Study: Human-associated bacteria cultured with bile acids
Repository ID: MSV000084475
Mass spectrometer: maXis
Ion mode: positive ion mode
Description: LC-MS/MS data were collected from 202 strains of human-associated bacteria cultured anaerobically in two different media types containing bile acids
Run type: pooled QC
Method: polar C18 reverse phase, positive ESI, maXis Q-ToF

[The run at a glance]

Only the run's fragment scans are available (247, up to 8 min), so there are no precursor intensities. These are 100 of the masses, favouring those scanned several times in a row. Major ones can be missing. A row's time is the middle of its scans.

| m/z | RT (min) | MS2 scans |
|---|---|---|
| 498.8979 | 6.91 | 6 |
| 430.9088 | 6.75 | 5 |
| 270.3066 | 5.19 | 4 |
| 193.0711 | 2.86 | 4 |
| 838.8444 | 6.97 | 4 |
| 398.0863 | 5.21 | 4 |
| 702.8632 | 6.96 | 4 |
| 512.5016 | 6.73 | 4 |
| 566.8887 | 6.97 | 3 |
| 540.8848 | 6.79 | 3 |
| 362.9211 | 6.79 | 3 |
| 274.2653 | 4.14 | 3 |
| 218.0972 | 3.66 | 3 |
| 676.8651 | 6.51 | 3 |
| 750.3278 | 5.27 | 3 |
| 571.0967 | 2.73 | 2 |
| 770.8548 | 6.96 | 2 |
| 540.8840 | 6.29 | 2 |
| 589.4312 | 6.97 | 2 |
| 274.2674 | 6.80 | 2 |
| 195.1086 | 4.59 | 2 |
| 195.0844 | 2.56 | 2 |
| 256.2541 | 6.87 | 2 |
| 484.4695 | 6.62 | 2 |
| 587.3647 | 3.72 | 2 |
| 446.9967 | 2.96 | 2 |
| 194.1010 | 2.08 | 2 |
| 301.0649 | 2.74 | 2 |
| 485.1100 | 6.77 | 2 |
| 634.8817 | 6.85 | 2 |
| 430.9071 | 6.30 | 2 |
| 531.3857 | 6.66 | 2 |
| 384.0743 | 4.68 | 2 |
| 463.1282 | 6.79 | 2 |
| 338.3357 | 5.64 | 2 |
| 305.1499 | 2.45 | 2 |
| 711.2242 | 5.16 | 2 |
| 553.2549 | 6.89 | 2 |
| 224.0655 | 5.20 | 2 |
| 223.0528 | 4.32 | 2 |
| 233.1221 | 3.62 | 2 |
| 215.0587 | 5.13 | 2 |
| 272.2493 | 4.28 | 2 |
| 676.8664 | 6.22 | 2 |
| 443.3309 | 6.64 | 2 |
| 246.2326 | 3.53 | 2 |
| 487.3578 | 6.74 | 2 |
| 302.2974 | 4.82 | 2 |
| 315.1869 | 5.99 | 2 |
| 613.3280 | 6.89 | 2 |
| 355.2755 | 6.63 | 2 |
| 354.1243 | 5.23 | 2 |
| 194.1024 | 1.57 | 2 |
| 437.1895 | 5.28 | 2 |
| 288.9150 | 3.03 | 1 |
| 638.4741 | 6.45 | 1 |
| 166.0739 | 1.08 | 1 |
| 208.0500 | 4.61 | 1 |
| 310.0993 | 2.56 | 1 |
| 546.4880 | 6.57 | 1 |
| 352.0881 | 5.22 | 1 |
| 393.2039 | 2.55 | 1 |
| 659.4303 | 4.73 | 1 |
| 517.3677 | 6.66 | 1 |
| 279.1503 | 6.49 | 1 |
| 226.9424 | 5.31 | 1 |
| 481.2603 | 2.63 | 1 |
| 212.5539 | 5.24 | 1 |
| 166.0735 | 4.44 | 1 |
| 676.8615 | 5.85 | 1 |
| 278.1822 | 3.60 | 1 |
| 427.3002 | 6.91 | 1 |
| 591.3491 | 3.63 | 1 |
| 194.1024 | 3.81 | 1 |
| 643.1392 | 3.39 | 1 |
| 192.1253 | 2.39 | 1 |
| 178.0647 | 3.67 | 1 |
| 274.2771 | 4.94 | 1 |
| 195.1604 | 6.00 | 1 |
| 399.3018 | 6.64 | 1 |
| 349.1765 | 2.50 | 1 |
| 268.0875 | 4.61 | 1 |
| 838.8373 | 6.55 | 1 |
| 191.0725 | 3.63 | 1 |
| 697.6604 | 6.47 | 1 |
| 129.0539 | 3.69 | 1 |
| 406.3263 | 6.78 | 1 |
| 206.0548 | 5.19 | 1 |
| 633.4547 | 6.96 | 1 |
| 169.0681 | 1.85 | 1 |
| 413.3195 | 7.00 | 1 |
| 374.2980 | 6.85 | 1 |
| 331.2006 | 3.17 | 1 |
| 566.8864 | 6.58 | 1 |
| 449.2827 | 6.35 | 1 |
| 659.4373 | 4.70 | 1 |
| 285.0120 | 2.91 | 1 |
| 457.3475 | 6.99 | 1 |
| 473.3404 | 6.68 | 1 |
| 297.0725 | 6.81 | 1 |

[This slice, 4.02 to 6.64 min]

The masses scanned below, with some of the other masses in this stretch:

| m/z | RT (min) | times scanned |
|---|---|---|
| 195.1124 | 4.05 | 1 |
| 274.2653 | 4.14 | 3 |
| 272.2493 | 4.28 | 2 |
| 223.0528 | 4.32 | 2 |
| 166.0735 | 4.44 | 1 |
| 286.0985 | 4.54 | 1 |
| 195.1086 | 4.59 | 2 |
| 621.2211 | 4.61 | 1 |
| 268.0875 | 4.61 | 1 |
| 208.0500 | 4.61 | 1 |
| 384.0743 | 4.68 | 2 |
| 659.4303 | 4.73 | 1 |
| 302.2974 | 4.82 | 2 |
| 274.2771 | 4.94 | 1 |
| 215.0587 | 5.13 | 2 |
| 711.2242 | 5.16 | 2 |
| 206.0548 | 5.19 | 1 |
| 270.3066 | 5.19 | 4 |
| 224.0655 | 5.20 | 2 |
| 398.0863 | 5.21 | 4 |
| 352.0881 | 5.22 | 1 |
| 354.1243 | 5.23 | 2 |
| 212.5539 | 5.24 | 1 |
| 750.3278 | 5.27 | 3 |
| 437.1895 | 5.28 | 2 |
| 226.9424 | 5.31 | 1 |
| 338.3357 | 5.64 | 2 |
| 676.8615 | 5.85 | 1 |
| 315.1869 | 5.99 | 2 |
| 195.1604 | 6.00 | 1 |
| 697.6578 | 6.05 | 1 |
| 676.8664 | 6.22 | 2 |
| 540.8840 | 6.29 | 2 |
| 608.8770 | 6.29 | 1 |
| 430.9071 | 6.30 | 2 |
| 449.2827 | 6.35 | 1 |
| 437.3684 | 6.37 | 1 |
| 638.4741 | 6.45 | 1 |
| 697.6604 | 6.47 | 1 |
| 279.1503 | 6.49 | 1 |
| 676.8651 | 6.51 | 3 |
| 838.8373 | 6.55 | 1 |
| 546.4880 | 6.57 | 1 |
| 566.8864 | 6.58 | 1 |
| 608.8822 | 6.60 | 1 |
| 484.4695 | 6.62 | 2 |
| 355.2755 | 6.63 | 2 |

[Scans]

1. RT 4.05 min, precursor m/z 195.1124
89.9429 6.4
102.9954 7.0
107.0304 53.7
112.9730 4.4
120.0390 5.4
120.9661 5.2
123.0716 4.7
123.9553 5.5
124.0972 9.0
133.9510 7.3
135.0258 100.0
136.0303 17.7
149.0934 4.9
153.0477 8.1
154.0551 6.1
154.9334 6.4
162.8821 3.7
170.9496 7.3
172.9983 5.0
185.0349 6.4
Composition C10H15N2O2+; not identified further. A better scan would help confirm this. Some main peaks are unassigned, so the spectrum may be mixed.

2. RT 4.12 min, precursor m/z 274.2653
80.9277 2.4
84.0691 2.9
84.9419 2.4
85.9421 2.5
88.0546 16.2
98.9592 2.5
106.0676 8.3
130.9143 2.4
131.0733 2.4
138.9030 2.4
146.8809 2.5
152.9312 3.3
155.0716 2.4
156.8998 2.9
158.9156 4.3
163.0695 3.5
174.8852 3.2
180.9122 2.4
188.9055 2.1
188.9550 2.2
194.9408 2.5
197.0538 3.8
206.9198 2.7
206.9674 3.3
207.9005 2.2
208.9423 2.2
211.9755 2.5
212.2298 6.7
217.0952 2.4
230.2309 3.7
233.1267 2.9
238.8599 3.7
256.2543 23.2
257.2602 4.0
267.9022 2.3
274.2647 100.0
Neutral losses: H2O to 256.2543.

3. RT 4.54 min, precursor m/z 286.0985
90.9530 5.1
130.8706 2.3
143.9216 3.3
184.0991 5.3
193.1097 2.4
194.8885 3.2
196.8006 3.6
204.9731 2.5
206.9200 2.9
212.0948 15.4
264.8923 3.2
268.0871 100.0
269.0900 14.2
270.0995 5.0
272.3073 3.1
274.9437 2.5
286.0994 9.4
Neutral losses: H2O to 268.0871. Formula candidates: C18H12N3O+, score 0.36.

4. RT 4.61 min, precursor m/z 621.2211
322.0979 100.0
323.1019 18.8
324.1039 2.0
Tentative composition C34H34N2NaO8+. A better scan would help confirm this. Estimated probability 0.79.

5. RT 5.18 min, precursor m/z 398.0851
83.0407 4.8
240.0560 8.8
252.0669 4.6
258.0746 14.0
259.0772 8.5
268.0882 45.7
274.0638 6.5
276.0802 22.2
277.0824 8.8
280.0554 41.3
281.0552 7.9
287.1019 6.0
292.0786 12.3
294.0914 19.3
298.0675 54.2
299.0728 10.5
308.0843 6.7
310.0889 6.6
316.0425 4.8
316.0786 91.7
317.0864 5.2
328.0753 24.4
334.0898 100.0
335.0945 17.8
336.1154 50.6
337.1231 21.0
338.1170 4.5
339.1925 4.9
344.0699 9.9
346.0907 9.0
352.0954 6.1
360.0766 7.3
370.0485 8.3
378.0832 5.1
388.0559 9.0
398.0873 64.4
Formula candidates: C24H16NO3S+, score 0.25; C21H17FNO4S+, score 0.09.

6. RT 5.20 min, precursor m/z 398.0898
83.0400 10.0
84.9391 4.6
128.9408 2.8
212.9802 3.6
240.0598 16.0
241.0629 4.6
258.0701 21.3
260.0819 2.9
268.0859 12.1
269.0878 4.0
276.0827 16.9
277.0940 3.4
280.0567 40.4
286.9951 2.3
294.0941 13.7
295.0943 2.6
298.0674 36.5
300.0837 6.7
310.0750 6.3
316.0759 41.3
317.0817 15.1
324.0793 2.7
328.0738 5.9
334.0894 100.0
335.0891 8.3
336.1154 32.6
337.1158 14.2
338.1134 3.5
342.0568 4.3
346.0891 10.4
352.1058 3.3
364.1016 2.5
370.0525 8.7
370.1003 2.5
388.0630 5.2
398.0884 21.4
Formula candidates: C17H16F3N3O3P+, score 0.10.

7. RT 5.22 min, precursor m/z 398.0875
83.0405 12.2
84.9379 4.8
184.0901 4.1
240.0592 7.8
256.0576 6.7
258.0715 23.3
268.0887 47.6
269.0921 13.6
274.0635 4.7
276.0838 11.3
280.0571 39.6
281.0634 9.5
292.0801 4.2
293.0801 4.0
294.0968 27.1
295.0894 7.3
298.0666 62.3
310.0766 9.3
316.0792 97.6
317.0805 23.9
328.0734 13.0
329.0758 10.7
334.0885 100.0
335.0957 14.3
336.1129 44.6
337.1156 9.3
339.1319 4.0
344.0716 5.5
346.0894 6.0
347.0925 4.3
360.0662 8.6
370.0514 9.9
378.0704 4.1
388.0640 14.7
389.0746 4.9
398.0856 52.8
Formula candidates: C17H16F3N3O3P+, score 0.23.

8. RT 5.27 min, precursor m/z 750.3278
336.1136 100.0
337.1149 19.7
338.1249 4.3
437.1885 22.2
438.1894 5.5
Formula candidates: C44H48NO10+, score 0.28.

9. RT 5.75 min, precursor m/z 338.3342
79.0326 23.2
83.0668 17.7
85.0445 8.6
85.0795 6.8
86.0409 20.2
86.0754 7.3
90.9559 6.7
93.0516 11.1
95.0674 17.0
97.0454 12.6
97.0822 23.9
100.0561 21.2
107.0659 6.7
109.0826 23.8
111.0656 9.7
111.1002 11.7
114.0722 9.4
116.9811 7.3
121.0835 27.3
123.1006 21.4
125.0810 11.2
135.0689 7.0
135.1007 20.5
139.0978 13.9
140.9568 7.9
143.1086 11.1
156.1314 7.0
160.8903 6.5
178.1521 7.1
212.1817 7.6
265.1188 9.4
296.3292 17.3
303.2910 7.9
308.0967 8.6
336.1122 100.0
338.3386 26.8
No annotation.

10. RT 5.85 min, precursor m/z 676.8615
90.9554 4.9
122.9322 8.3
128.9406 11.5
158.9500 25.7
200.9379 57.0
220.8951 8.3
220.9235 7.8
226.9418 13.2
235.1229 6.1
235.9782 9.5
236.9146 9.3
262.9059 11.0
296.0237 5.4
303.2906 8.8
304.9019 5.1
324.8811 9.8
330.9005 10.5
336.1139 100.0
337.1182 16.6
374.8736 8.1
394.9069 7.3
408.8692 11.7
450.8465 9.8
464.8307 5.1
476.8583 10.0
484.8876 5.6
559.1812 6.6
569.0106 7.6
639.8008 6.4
Reads as inorganic or metal-containing ion. Estimated probability 0.65.

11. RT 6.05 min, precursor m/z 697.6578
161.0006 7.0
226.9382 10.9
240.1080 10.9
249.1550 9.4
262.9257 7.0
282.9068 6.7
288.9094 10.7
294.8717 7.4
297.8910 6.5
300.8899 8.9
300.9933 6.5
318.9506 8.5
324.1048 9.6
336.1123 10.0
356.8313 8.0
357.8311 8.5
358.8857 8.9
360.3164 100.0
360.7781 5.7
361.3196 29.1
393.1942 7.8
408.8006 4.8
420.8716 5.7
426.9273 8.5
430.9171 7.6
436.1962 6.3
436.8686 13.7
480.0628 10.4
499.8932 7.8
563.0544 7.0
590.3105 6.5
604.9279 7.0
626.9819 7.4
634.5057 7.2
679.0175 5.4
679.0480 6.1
Tentative composition C44H86N2NaO2+. A better scan would help confirm this.

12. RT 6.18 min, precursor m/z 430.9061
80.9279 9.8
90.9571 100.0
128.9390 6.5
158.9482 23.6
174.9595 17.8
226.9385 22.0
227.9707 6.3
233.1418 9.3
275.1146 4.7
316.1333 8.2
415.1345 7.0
Reads as inorganic or metal-containing ion. Estimated probability 0.80.

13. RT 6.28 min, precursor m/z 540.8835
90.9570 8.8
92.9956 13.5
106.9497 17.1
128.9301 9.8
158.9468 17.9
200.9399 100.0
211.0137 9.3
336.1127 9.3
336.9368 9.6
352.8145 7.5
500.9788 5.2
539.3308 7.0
Reads as inorganic or metal-containing ion. Estimated probability 0.65.

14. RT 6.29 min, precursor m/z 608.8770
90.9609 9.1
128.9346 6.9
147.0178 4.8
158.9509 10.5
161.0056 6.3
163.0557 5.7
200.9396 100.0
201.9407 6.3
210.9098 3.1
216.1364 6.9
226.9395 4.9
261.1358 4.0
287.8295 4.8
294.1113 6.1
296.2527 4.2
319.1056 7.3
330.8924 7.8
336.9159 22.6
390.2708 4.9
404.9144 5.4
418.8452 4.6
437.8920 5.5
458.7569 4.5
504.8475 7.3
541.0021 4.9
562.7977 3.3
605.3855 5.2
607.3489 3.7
Reads as inorganic or metal-containing ion. Estimated probability 0.65.

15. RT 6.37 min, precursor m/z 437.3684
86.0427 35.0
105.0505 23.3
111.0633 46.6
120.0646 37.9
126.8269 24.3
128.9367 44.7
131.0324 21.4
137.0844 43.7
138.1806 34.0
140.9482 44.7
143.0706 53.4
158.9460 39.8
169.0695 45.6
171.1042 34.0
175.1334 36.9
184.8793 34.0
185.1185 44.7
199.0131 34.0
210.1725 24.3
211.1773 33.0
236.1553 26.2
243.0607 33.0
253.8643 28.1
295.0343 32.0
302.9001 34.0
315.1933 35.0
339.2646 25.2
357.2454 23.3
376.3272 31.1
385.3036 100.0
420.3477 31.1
Not annotated.

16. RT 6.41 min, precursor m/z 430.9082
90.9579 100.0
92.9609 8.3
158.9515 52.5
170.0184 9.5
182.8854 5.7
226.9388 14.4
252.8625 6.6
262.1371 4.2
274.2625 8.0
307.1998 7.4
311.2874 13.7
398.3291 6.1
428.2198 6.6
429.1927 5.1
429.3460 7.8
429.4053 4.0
Reads as inorganic or metal-containing ion. Estimated probability 0.80.

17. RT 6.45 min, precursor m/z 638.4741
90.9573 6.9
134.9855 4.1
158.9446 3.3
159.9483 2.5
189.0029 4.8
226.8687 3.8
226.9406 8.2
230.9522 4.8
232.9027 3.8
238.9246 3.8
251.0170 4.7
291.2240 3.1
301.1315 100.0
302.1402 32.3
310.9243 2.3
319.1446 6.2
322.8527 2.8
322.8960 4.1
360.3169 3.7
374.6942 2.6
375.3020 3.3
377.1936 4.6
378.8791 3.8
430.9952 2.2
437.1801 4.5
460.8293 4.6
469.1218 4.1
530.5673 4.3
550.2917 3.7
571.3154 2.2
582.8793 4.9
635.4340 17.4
Tentative composition C33H69NO8P+. A better scan would help confirm this.

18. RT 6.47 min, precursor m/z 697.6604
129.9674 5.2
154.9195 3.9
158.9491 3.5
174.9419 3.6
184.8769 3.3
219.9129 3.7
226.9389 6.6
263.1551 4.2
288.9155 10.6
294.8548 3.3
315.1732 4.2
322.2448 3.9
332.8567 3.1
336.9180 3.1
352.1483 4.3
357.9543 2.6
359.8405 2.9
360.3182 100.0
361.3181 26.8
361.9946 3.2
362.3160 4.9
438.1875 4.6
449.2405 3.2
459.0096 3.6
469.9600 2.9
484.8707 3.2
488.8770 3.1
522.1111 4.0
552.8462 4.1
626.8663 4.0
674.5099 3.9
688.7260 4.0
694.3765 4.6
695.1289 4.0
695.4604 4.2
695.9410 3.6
Composition C44H86N2NaO2+; not identified further. A better scan would help confirm this. Some main peaks are unassigned, so the spectrum may be mixed.

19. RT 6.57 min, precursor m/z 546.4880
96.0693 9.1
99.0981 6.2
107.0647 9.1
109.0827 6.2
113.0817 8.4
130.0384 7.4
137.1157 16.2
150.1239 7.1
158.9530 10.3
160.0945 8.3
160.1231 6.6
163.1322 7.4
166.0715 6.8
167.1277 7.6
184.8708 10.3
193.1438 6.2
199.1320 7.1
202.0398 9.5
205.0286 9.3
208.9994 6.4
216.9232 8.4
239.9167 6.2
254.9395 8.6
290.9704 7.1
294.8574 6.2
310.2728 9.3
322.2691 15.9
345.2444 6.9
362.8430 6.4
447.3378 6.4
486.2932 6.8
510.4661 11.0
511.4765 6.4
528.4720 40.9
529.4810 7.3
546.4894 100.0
Tentative composition C35H64NO3+.

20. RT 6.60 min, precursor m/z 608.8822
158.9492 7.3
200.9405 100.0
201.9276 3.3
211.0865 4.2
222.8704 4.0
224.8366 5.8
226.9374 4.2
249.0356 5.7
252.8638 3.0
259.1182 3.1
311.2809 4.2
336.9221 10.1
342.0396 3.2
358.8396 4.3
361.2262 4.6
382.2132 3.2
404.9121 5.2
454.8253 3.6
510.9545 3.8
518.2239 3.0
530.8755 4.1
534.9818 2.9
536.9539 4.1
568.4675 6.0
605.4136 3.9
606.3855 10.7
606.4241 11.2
Reads as inorganic or metal-containing ion. A better scan would help confirm this. Estimated probability 0.75.

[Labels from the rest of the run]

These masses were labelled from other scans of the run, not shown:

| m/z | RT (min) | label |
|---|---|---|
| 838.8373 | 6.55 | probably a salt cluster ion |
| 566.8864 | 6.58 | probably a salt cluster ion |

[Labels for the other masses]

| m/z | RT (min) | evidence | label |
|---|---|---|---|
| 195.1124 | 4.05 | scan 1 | probably C10H15N2O2+ (the spectrum may be mixed) |
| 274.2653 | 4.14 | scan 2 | unlabelled |
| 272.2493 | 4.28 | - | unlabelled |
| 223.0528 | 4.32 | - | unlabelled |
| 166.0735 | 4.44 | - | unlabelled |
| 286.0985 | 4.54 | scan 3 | unlabelled |
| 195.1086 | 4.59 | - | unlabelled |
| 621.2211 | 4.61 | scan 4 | tentatively C34H34N2NaO8+ |
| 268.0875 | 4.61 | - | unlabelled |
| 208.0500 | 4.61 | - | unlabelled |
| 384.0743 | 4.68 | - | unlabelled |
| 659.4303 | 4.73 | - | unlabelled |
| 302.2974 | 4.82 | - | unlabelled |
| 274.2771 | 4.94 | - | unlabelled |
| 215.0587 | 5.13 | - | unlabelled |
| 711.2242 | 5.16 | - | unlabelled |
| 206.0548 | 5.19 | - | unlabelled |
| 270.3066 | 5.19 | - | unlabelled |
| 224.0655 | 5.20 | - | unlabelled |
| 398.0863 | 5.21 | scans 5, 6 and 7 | unlabelled |
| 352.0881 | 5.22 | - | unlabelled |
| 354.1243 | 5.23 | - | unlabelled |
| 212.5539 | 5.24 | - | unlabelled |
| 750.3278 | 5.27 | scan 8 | unlabelled |
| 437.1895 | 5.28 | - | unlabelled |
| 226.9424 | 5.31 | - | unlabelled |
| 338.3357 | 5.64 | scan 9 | unlabelled |
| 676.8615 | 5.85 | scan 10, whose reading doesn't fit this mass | unlabelled |
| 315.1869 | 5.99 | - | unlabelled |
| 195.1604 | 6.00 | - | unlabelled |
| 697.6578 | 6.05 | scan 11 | tentatively C44H86N2NaO2+ |
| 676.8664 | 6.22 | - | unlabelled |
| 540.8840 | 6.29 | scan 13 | probably an inorganic or metal-containing ion |
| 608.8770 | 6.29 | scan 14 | probably an inorganic or metal-containing ion |
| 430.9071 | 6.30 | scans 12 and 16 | probably an inorganic or metal-containing ion |
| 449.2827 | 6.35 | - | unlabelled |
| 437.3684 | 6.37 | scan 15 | unlabelled |
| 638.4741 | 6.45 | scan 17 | tentatively C33H69NO8P+ |
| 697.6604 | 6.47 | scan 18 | probably C44H86N2NaO2+ (the spectrum may be mixed) |
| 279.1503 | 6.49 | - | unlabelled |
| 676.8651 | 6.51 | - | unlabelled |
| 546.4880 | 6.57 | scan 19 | tentatively C35H64NO3+ |
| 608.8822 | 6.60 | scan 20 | probably an inorganic or metal-containing ion |
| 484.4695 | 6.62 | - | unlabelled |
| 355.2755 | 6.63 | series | likely a PEG-type polymer or detergent, in a series with steps of C2H4O |